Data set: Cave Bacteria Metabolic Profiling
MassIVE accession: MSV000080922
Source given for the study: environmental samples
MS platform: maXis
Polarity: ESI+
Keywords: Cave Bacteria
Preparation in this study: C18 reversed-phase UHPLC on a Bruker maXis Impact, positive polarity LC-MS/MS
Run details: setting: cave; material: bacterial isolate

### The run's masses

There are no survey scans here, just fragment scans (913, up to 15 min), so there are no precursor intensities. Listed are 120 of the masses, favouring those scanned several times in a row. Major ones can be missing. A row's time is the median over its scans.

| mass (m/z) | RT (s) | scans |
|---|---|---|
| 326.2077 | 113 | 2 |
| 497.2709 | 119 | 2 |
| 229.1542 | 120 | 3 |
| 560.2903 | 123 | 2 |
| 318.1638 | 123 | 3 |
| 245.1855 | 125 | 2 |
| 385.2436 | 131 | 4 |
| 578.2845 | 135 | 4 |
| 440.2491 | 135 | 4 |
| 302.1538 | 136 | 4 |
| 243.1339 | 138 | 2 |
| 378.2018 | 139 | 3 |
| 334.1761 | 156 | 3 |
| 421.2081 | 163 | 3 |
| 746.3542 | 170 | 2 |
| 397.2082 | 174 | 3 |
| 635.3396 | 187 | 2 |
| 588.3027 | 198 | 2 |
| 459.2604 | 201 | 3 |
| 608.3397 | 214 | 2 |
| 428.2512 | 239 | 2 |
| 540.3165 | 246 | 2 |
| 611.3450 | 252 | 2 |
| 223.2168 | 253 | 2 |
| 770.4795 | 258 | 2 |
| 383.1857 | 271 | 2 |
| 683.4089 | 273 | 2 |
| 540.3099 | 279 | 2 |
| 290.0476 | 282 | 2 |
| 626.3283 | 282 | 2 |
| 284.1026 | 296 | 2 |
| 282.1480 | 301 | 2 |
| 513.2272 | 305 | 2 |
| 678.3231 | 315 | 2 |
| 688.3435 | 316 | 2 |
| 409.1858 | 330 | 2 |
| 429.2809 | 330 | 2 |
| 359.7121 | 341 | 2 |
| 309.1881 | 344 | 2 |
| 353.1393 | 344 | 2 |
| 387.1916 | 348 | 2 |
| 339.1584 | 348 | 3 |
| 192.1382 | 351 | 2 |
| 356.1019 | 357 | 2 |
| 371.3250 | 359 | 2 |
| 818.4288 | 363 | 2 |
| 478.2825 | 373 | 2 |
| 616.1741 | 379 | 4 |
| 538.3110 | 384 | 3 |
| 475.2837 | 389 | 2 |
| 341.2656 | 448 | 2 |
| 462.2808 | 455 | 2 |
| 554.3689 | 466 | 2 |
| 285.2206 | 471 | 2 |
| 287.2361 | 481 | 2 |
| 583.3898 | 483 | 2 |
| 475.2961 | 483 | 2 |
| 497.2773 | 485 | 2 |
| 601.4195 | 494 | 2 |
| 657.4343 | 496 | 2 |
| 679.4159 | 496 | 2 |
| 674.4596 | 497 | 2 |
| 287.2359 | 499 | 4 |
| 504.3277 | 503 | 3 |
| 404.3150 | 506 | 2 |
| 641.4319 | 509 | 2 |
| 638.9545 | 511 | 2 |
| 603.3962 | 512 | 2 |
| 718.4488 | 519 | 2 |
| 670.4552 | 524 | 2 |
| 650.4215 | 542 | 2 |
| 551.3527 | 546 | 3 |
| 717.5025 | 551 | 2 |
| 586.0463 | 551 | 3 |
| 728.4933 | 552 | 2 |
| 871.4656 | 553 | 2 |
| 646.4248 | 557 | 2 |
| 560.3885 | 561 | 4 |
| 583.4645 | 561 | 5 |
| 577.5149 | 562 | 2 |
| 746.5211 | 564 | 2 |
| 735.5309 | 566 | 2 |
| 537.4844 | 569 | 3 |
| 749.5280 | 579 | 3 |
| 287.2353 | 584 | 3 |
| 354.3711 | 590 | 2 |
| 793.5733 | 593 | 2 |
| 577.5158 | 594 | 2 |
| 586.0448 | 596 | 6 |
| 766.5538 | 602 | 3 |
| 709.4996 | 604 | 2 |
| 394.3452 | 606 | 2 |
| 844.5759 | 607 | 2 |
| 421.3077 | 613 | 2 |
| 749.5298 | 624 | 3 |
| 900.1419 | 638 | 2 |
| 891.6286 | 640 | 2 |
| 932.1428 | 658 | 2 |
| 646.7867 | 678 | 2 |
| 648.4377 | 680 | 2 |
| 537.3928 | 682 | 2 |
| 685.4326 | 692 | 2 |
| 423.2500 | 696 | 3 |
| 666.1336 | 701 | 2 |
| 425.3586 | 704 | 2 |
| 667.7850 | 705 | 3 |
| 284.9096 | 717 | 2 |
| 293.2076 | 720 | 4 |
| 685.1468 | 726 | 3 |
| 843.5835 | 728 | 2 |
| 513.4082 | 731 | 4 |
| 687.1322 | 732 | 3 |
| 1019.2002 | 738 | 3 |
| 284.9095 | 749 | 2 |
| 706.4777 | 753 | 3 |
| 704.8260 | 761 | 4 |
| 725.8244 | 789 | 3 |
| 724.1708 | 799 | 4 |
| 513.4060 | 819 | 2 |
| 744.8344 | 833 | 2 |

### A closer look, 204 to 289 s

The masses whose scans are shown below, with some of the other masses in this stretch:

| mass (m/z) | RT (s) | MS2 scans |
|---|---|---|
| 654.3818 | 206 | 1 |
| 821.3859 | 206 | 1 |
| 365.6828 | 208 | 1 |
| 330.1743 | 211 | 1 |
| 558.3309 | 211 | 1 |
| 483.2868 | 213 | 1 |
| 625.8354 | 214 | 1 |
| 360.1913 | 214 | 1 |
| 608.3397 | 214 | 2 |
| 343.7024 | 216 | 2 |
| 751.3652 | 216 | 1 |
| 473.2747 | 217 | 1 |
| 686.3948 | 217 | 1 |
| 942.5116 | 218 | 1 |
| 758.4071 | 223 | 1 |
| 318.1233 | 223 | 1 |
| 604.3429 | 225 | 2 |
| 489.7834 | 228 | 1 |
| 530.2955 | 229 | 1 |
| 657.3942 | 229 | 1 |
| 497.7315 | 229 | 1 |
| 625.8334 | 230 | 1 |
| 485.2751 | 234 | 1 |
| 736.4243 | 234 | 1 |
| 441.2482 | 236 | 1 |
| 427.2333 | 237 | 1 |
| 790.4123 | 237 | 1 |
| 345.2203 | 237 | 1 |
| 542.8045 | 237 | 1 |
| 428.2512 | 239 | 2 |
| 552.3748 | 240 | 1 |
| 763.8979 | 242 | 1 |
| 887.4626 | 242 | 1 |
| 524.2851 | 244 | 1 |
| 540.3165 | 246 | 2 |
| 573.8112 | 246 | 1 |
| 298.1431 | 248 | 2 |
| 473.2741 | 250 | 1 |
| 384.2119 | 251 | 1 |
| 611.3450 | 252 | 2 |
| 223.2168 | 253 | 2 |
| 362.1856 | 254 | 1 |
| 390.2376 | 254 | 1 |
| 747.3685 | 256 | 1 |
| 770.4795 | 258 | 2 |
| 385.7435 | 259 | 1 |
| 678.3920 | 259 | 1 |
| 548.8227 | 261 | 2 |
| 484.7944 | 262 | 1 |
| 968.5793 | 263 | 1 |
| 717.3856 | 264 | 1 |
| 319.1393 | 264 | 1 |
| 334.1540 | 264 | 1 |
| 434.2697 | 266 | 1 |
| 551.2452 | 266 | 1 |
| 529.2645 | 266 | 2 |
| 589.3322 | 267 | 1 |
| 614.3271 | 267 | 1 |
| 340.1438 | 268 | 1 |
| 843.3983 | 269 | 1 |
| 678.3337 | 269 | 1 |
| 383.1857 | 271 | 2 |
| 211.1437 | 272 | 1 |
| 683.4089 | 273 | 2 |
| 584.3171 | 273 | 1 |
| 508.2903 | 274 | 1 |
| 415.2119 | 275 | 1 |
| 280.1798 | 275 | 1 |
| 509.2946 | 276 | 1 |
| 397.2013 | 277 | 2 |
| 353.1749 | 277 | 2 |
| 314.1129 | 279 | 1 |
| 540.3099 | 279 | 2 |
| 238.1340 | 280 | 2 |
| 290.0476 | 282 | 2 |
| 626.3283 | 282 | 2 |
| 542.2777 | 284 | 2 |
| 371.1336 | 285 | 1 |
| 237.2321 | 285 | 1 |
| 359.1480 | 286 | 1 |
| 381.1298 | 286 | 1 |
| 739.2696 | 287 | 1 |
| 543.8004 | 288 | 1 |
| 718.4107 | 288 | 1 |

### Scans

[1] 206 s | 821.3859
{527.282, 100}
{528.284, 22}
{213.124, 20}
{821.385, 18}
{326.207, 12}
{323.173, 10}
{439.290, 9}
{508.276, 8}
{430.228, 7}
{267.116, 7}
Ion C37H57N8O11S+, likely [M+H]+ of C37H56N8O11S; structure open. This scan alone may not settle the call. Estimated probability 0.72.
Structure candidates for C37H56N8O11S [M+H]+, most likely first: CC(C)C(NC(=O)C(CO)NC(=O)C(CCC(N)=O)NC(=O)C1CCCN1C(=O)C1CCCN1C(=O)C(Cc1ccccc1)NC(=O)C(N)CCS(C)=O)C(=O)O (in silico), p=0.10; not listed, p=0.90

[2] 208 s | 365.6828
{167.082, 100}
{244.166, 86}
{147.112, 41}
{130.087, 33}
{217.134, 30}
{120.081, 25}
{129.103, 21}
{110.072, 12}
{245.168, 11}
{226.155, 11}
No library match. No confident formula.

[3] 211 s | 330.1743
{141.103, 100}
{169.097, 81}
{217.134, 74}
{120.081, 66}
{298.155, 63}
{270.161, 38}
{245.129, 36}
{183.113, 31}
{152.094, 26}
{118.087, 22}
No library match. No confident formula. By mass alone: 118.087 C5H12NO2+.

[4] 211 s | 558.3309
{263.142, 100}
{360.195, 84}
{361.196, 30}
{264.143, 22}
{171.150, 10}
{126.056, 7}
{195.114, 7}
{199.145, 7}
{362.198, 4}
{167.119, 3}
[M+H]+ of C29H43N5O6; probably CC(C)C(N)C(=O)NC(C(=O)N1CCCC1C(=O)N1CCCC1C(=O)NC(Cc1ccccc1)C(=O)O)C(C)C or a near isomer. Estimated probability 0.78. Likely class: Polypeptides.
Peak assignments: 360.195 C19H26N3O4+; 199.145 C10H19N2O2+; 195.114 C10H15N2O2+; 171.150 C9H19N2O+; 126.056 C6H8NO2+

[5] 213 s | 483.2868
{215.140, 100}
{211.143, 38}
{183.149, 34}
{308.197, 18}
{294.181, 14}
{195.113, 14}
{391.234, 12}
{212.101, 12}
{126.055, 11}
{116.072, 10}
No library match. No confident formula. By mass alone: 116.072 C5H10NO2+.

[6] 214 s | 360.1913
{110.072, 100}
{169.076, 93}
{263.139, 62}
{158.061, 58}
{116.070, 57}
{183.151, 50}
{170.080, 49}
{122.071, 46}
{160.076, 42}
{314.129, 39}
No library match. No confident formula. By mass alone: 116.070 C5H10NO2+.

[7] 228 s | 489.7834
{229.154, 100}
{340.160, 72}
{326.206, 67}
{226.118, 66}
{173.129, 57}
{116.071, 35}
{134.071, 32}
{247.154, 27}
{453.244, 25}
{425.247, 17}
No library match. No confident formula. By mass alone: 116.071 C5H10NO2+.

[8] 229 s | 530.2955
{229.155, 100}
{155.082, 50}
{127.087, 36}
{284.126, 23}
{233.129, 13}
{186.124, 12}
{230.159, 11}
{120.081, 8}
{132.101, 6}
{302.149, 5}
Tentatively CCC(C)C(NC(=O)C1CCCN1C(=O)C(Cc1ccccc1)NC(=O)C1CCCN1C(=O)CN)C(=O)O or a related isomer (C27H39N5O6, [M+H]+). Estimated probability 0.51. Likely class: Polypeptides.
Peak assignments: 233.129 C13H17N2O2+; 229.155 C11H21N2O3+; 186.124 C8H16N3O2+; 155.082 C7H11N2O2+; 132.101 C6H14NO2+; 127.087 C6H11N2O+; 120.081 C8H10N+
Structure candidates for C27H39N5O6 [M+H]+, most likely first: CCC(C)C(NC(=O)C1CCCN1C(=O)C(Cc1ccccc1)NC(=O)C1CCCN1C(=O)CN)C(=O)O, p=0.29; CC(C)CC(NC(=O)C1CCCN1C(=O)C(Cc1ccccc1)NC(=O)C1CCCN1C(=O)CN)C(=O)O, p=0.17; not listed, p=0.54

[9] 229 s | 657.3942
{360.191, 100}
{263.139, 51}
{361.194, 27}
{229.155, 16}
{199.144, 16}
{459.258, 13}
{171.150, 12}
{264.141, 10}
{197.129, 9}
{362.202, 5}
[M+H]+ of C34H52N6O7; probably CC(C)C(N)C(=O)NC(C(=O)NC(C(=O)N1CCCC1C(=O)N1CCCC1C(=O)NC(Cc1ccccc1)C(=O)O)C(C)C)C(C)C or a near isomer. Estimated probability 0.70. Likely class: Polypeptides.
Peak assignments: 263.139 C14H19N2O3+; 229.155 C11H21N2O3+; 199.144 C10H19N2O2+; 197.129 C10H17N2O2+; 171.150 C9H19N2O+

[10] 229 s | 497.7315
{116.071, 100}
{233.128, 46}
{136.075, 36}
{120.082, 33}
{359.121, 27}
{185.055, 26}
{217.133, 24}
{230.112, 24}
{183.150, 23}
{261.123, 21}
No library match. No confident formula. By mass alone: 116.071 C5H10NO2+.

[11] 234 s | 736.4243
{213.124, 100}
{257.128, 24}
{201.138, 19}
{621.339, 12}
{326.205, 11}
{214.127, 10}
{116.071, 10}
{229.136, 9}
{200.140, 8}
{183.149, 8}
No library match. No confident formula. By mass alone: 116.071 C5H10NO2+.

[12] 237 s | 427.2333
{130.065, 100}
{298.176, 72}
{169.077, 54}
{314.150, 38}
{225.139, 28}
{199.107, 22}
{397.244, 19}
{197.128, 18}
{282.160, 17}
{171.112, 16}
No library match. Tentative formulas, best first: C23H31N4O4+, score 0.16.

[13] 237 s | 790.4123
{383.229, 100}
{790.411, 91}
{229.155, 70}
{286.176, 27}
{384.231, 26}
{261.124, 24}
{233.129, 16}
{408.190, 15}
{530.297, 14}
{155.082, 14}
[M+H]+ of C41H55N7O9; probably CCC(C)C(NC(=O)C1CCCN1C(=O)CNC(=O)C1CCCN1C(=O)C(Cc1ccccc1)NC(=O)C1CCCN1C(=O)C(N)Cc1ccc(O)cc1)C(=O)O or a near isomer. Estimated probability 0.72.
Peak assignments: 790.411 C41H56N7O9+ precursor; 261.124 C14H17N2O3+; 233.129 C13H17N2O2+; 229.155 C11H21N2O3+; 155.082 C7H11N2O2+

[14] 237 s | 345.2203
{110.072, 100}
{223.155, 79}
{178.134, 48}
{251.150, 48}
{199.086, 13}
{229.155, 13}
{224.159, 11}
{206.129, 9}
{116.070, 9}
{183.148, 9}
Probably not a sample metabolite as such: magnesium adduct ion, MgC13H34N2O5Na+. Estimated probability 0.51.

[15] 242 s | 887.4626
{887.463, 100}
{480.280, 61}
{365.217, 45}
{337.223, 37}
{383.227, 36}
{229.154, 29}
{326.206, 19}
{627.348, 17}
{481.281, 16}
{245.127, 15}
Ion C46H63N8O10+, likely [M+H]+ of C46H62N8O10; structure open. Estimated probability 0.90. Likely class: Carboxylic acids and derivatives.
Structure candidates for C46H62N8O10 [M+H]+, most likely first: CCC(C)C(NC(=O)C1CCCN1C(=O)CNC(=O)C1CCCN1C(=O)C(Cc1ccccc1)NC(=O)C1CCCN1C(=O)C(N)Cc1ccc(O)cc1)C(=O)N1CCCC1C(=O)O, p=0.38; CC(C)CC(NC(=O)C1CCCN1C(=O)CNC(=O)C1CCCN1C(=O)C(Cc1ccccc1)NC(=O)C1CCCN1C(=O)C(N)Cc1ccc(O)cc1)C(=O)N1CCCC1C(=O)O (in silico), p=0.03; not listed, p=0.59

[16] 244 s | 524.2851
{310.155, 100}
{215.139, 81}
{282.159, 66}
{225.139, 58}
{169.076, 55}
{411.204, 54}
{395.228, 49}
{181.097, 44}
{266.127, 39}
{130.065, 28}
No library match. No confident formula.

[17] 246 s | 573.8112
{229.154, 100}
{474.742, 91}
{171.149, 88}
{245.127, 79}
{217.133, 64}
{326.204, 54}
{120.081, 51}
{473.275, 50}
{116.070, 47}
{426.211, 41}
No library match. No confident formula. By mass alone: 116.070 C5H10NO2+.

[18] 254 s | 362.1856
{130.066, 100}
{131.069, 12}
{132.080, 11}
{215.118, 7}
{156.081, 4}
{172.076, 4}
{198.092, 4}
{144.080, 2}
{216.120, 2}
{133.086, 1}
Best ion formula, uncertain: C22H24N3O2+. Estimated probability 0.69. Likely class: Indoles and derivatives.
Peak assignments: 215.118 C13H15N2O+; 172.076 C11H10NO+; 156.081 C11H10N+; 132.080 C9H10N+; 130.066 C9H8N+

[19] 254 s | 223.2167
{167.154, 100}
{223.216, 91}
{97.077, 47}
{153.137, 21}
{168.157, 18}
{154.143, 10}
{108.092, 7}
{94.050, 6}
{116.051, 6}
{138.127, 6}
Best ion formula, uncertain: C14H27N2+. Estimated probability 0.57.
Peak assignments: 223.216 C14H27N2+ precursor; 167.154 C10H19N2+; 153.137 C9H17N2+; 138.127 C9H16N+; 97.077 C5H9N2+

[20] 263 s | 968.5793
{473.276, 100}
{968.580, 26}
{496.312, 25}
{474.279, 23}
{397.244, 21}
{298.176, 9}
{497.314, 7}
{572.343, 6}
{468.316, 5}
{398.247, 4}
Ion C49H78N9O11+, likely [M+H]+ of C49H77N9O11; structure open. This scan alone may not settle the call. Estimated probability 0.87.
Structure candidates for C49H77N9O11 [M+H]+, most likely first: CC(C)CC(NC(=O)C(Cc1ccccc1)NC(=O)C1CCCN1C(=O)C1CCCN1C(=O)C(NC(=O)C(NC(=O)C(NC(=O)C1CCCN1C(=O)C(N)C(C)O)C(C)C)C(C)C)C(C)C)C(=O)O, p=0.31; not listed, p=0.69

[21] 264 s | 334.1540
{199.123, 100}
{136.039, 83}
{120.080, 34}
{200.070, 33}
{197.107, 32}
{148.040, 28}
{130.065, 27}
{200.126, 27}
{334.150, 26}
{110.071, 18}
Likely Tilivalline, O=C1c2cccc(O)c2NC(c2c[nH]c3ccccc23)C2CCCN12 (C20H19N3O2, [M+H]+). Estimated probability 0.75. Likely class: Benzodiazepines.
Peak assignments: 200.070 C12H10NO2+; 199.123 C13H15N2+; 197.107 C13H13N2+; 148.040 C8H6NO2+; 136.039 C7H6NO2+; 130.065 C9H8N+ indolylmethyl (quinolinium); 120.080 C8H10N+; 110.071 C5H8N3+
Structure candidates for C20H19N3O2 [M+H]+, most likely first: Tilivalline, O=C1c2cccc(O)c2NC(c2c[nH]c3ccccc23)C2CCCN12, p=0.75; not listed, p=0.25

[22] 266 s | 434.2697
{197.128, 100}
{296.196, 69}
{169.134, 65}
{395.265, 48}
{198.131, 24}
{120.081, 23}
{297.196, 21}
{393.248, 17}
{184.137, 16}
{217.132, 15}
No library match. No confident formula.

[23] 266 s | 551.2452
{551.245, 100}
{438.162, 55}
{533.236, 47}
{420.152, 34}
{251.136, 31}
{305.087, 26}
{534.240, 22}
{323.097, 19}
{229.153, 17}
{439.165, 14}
Ion C27H36N4NaO7+, likely [M+Na]+ of C27H36N4O7; structure open. This scan alone may not settle the call. Estimated probability 0.77.
Peak assignments: 551.245 C27H36N4NaO7+ precursor; 533.236 C27H34N4NaO6+; 420.152 C21H23N3NaO5+

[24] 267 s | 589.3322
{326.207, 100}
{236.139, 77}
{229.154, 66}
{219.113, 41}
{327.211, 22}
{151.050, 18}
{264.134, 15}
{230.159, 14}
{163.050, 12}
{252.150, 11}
Ion C29H45N6O7+, likely [M+H]+ of C29H44N6O7; structure open. Estimated probability 0.82.
Peak assignments: 264.134 C13H18N3O3+; 252.150 C16H18N3+; 236.139 C12H18N3O2+; 229.154 C11H21N2O3+; 219.113 C12H15N2O2+; 163.050 C8H7N2O2+; 151.050 C7H7N2O2+

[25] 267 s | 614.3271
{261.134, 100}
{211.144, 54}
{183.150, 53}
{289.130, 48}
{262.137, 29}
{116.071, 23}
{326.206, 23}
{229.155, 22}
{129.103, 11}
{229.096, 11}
Best ion formula, uncertain: C30H44N7O7+. Estimated probability 0.57.
Peak assignments: 229.155 C11H21N2O3+; 211.144 C11H19N2O2+; 183.150 C10H19N2O+; 129.103 C6H13N2O+; 116.071 C5H10NO2+

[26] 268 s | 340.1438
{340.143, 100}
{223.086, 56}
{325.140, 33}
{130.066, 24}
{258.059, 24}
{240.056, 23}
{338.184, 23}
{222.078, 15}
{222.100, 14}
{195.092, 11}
Best ion formula, uncertain: C22H18N3O+. Estimated probability 0.57.
Peak assignments: 340.143 C22H18N3O+ precursor; 223.086 C14H11N2O+; 222.100 C14H12N3+; 195.092 C13H11N2+; 130.066 C9H8N+
Structure candidates for C22H17N3O [M+H]+, most likely first: Lysiformine, Oc1cnc(Cc2c[nH]c3ccccc23)cc1-c1c[nH]c2ccccc12, p=0.45; not listed, p=0.55

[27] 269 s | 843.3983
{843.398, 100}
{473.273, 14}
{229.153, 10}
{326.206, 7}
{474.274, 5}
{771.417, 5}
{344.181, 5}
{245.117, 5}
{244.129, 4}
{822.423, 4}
Best ion formula, uncertain: C41H56N8NaO10+. This ion alone may not settle the call. Estimated probability 0.74.

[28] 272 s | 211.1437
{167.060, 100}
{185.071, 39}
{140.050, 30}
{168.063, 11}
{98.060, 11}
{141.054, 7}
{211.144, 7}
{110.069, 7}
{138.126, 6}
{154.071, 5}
Composition C11H19N2O2+; not identified further. Much of the strong signal is not assigned to this ion.

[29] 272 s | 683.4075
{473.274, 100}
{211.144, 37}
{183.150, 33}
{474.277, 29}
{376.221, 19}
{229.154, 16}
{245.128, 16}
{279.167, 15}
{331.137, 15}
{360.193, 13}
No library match. No confident formula.

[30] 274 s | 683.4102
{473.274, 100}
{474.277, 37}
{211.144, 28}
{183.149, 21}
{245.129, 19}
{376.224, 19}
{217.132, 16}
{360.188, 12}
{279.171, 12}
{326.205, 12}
Ion C36H55N6O7+, likely [M+H]+ of C36H54N6O7; structure open. Estimated probability 0.90. Likely class: Polypeptides.
Peak assignments: 279.171 C15H23N2O3+; 245.129 C14H17N2O2+; 211.144 C11H19N2O2+; 183.149 C10H19N2O+

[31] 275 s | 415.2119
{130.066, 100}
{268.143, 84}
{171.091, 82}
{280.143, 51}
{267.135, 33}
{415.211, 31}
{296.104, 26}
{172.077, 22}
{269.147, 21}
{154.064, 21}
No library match. No confident formula.

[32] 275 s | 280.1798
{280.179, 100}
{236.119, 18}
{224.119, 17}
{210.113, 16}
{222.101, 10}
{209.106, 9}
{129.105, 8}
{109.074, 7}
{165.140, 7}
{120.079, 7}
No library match. Tentative formulas, best first: C18H22N3+, score 0.63. If right, neutral C18H21N3, [M+H]+. Assuming C18H22N3+: fragments: 236.119 C15H14N3+, 224.119 C14H14N3+, 222.101 C14H12N3+, 209.106 C14H13N2+, 165.140 C10H17N2+, 109.074 C6H9N2+. Neutral losses: C4H8 to 224.119.

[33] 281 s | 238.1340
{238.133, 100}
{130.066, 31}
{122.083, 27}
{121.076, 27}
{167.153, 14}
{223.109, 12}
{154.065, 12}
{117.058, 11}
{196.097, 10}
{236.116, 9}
Ion C15H16N3+, likely [M+H]+ of C15H15N3; structure open. Estimated probability 0.85.
Peak assignments: 238.133 C15H16N3+ precursor; 154.065 C11H8N+; 130.066 C9H8N+; 121.076 C7H9N2+
Structure candidates for C15H15N3 [M+H]+, most likely first: 2,7-dimethylacridine-3,6-diamine, Cc1cc2cc3cc(C)c(N)cc3nc2cc1N, p=0.23; 2-[(3,6-dimethylpyrazin-2-yl)methyl]-1H-indole, Cc1cnc(C)c(Cc2cc3ccccc3[nH]2)n1, p=0.08; 7-[(3,6-dimethylpyrazin-2-yl)methyl]-1H-indole, Cc1cnc(C)c(Cc2cccc3cc[nH]c23)n1, p=0.04; not listed, p=0.65

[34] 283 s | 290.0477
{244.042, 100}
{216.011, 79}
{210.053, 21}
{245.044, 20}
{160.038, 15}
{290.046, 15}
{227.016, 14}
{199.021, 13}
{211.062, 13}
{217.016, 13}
Ion C14H12NO4S+, likely [M+H]+ of C14H11NO4S; structure open. Estimated probability 0.96. Likely class: Naphthalenes.
Peak assignments: 290.046 C14H12NO4S+ precursor; 244.042 C13H10NO2S+; 227.016 C13H7O2S+; 216.011 C11H6NO2S+; 210.053 C13H8NO2+; 199.021 C12H7OS+; 160.038 C9H6NO2+
Structure candidates for C14H11NO4S [M+H]+, most likely first: O=C1C2=C(SCCC(C(=O)O)N2)C(=O)c2ccccc21 (in silico), p=0.20; not listed, p=0.80

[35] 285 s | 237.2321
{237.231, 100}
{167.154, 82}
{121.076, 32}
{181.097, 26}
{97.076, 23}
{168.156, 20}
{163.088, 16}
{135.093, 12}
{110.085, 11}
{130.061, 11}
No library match. No confident formula.

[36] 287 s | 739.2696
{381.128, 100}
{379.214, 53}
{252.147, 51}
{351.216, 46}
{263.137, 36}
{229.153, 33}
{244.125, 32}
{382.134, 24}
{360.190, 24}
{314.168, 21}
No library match. No confident formula.

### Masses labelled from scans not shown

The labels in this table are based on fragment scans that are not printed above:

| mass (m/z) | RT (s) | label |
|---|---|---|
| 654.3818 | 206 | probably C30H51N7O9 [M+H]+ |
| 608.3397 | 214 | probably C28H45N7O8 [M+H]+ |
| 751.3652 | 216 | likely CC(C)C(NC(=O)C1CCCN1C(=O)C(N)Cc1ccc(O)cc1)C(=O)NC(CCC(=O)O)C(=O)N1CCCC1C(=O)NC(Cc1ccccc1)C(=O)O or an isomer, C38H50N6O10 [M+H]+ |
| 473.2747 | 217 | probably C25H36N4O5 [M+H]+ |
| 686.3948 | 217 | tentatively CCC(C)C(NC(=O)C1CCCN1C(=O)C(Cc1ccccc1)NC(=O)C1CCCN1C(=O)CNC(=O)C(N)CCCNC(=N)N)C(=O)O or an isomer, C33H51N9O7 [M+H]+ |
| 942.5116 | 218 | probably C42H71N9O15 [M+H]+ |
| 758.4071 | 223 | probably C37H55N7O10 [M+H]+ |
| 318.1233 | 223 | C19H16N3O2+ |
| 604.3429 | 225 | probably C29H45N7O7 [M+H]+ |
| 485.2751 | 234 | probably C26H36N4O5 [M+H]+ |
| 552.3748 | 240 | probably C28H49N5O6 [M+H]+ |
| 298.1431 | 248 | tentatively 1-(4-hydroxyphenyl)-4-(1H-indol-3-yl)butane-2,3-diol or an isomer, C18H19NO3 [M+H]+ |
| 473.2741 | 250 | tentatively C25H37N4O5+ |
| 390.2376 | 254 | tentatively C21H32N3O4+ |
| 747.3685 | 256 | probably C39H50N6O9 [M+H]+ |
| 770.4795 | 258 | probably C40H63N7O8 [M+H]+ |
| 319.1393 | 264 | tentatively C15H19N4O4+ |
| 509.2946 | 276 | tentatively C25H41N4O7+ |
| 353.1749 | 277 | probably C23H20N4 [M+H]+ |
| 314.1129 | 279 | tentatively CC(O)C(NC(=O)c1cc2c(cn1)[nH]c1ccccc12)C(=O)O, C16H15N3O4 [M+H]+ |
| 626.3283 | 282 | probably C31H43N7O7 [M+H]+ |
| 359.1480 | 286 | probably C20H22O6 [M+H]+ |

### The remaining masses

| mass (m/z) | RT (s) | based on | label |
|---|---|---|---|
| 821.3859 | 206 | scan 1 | probably C37H56N8O11S [M+H]+ |
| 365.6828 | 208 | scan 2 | unknown |
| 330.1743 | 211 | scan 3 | unknown |
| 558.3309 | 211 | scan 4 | likely CC(C)C(N)C(=O)NC(C(=O)N1CCCC1C(=O)N1CCCC1C(=O)NC(Cc1ccccc1)C(=O)O)C(C)C or an isomer, C29H43N5O6 [M+H]+ |
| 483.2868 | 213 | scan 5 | unknown |
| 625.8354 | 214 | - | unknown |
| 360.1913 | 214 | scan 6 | unknown |
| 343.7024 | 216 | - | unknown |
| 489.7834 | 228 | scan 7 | unknown |
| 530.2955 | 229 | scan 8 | tentatively CCC(C)C(NC(=O)C1CCCN1C(=O)C(Cc1ccccc1)NC(=O)C1CCCN1C(=O)CN)C(=O)O or an isomer, C27H39N5O6 [M+H]+ |
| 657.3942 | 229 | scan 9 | likely CC(C)C(N)C(=O)NC(C(=O)NC(C(=O)N1CCCC1C(=O)N1CCCC1C(=O)NC(Cc1ccccc1)C(=O)O)C(C)C)C(C)C or an isomer, C34H52N6O7 [M+H]+ |
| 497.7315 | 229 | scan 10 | unknown |
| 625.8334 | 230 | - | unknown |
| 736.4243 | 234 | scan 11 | unknown |
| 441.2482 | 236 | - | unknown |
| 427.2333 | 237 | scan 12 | unknown |
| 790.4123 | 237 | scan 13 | likely CCC(C)C(NC(=O)C1CCCN1C(=O)CNC(=O)C1CCCN1C(=O)C(Cc1ccccc1)NC(=O)C1CCCN1C(=O)C(N)Cc1ccc(O)cc1)C(=O)O or an isomer, C41H55N7O9 [M+H]+ |
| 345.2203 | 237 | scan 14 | probably a magnesium adduct ion |
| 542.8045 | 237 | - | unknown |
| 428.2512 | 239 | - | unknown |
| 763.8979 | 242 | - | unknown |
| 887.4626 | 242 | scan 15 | probably C46H62N8O10 [M+H]+ |
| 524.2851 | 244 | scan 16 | unknown |
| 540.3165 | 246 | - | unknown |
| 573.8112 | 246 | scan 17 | unknown |
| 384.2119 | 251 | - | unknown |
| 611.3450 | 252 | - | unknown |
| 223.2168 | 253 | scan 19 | tentatively C14H27N2+ |
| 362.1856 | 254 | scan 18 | tentatively C22H24N3O2+ |
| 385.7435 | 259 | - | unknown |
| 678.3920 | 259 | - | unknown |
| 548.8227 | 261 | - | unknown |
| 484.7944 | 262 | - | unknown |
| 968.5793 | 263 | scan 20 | probably C49H77N9O11 [M+H]+ |
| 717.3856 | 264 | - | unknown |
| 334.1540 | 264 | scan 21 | likely Tilivalline, C20H19N3O2 [M+H]+ |
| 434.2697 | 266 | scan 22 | unknown |
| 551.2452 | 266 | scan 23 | probably C27H36N4O7 [M+Na]+ |
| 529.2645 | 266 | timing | probably [M+H]+ of the molecule that gives 551.2452 (C27H36N4O7) |
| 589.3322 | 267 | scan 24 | probably C29H44N6O7 [M+H]+ |
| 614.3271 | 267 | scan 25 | tentatively C30H44N7O7+ |
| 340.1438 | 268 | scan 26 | tentatively C22H18N3O+ |
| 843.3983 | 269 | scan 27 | tentatively C41H56N8NaO10+ |
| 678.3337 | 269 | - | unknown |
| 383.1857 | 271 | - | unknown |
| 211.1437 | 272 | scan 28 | probably C11H19N2O2+ (the spectrum may be mixed) |
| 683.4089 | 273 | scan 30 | probably C36H54N6O7 [M+H]+ |
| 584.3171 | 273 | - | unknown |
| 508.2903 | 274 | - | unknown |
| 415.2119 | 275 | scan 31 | unknown |
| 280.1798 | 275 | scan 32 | unknown |
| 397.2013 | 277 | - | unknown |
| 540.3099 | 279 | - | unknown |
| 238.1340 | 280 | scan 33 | probably C15H15N3 [M+H]+ |
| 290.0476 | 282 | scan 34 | probably C14H11NO4S [M+H]+ |
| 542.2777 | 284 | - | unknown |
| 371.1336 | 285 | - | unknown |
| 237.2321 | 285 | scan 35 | unknown |
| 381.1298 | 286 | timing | probably [M+Na]+ of the molecule that gives 359.1480 (C20H22O6) |
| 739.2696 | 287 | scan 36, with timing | probably [2M+Na]+ of the molecule that gives 359.1480 (C20H22O6) |
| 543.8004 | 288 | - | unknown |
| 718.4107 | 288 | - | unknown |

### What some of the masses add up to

- At 266 s, 2 masses probably come from one molecule, C27H36N4O7: 551.2452 [M+Na]+ and 529.2645 [M+H]+.
- At 286 s, 3 masses probably come from one molecule, C20H22O6: 359.1480 [M+H]+, 381.1298 [M+Na]+ and 739.2696 [2M+Na]+.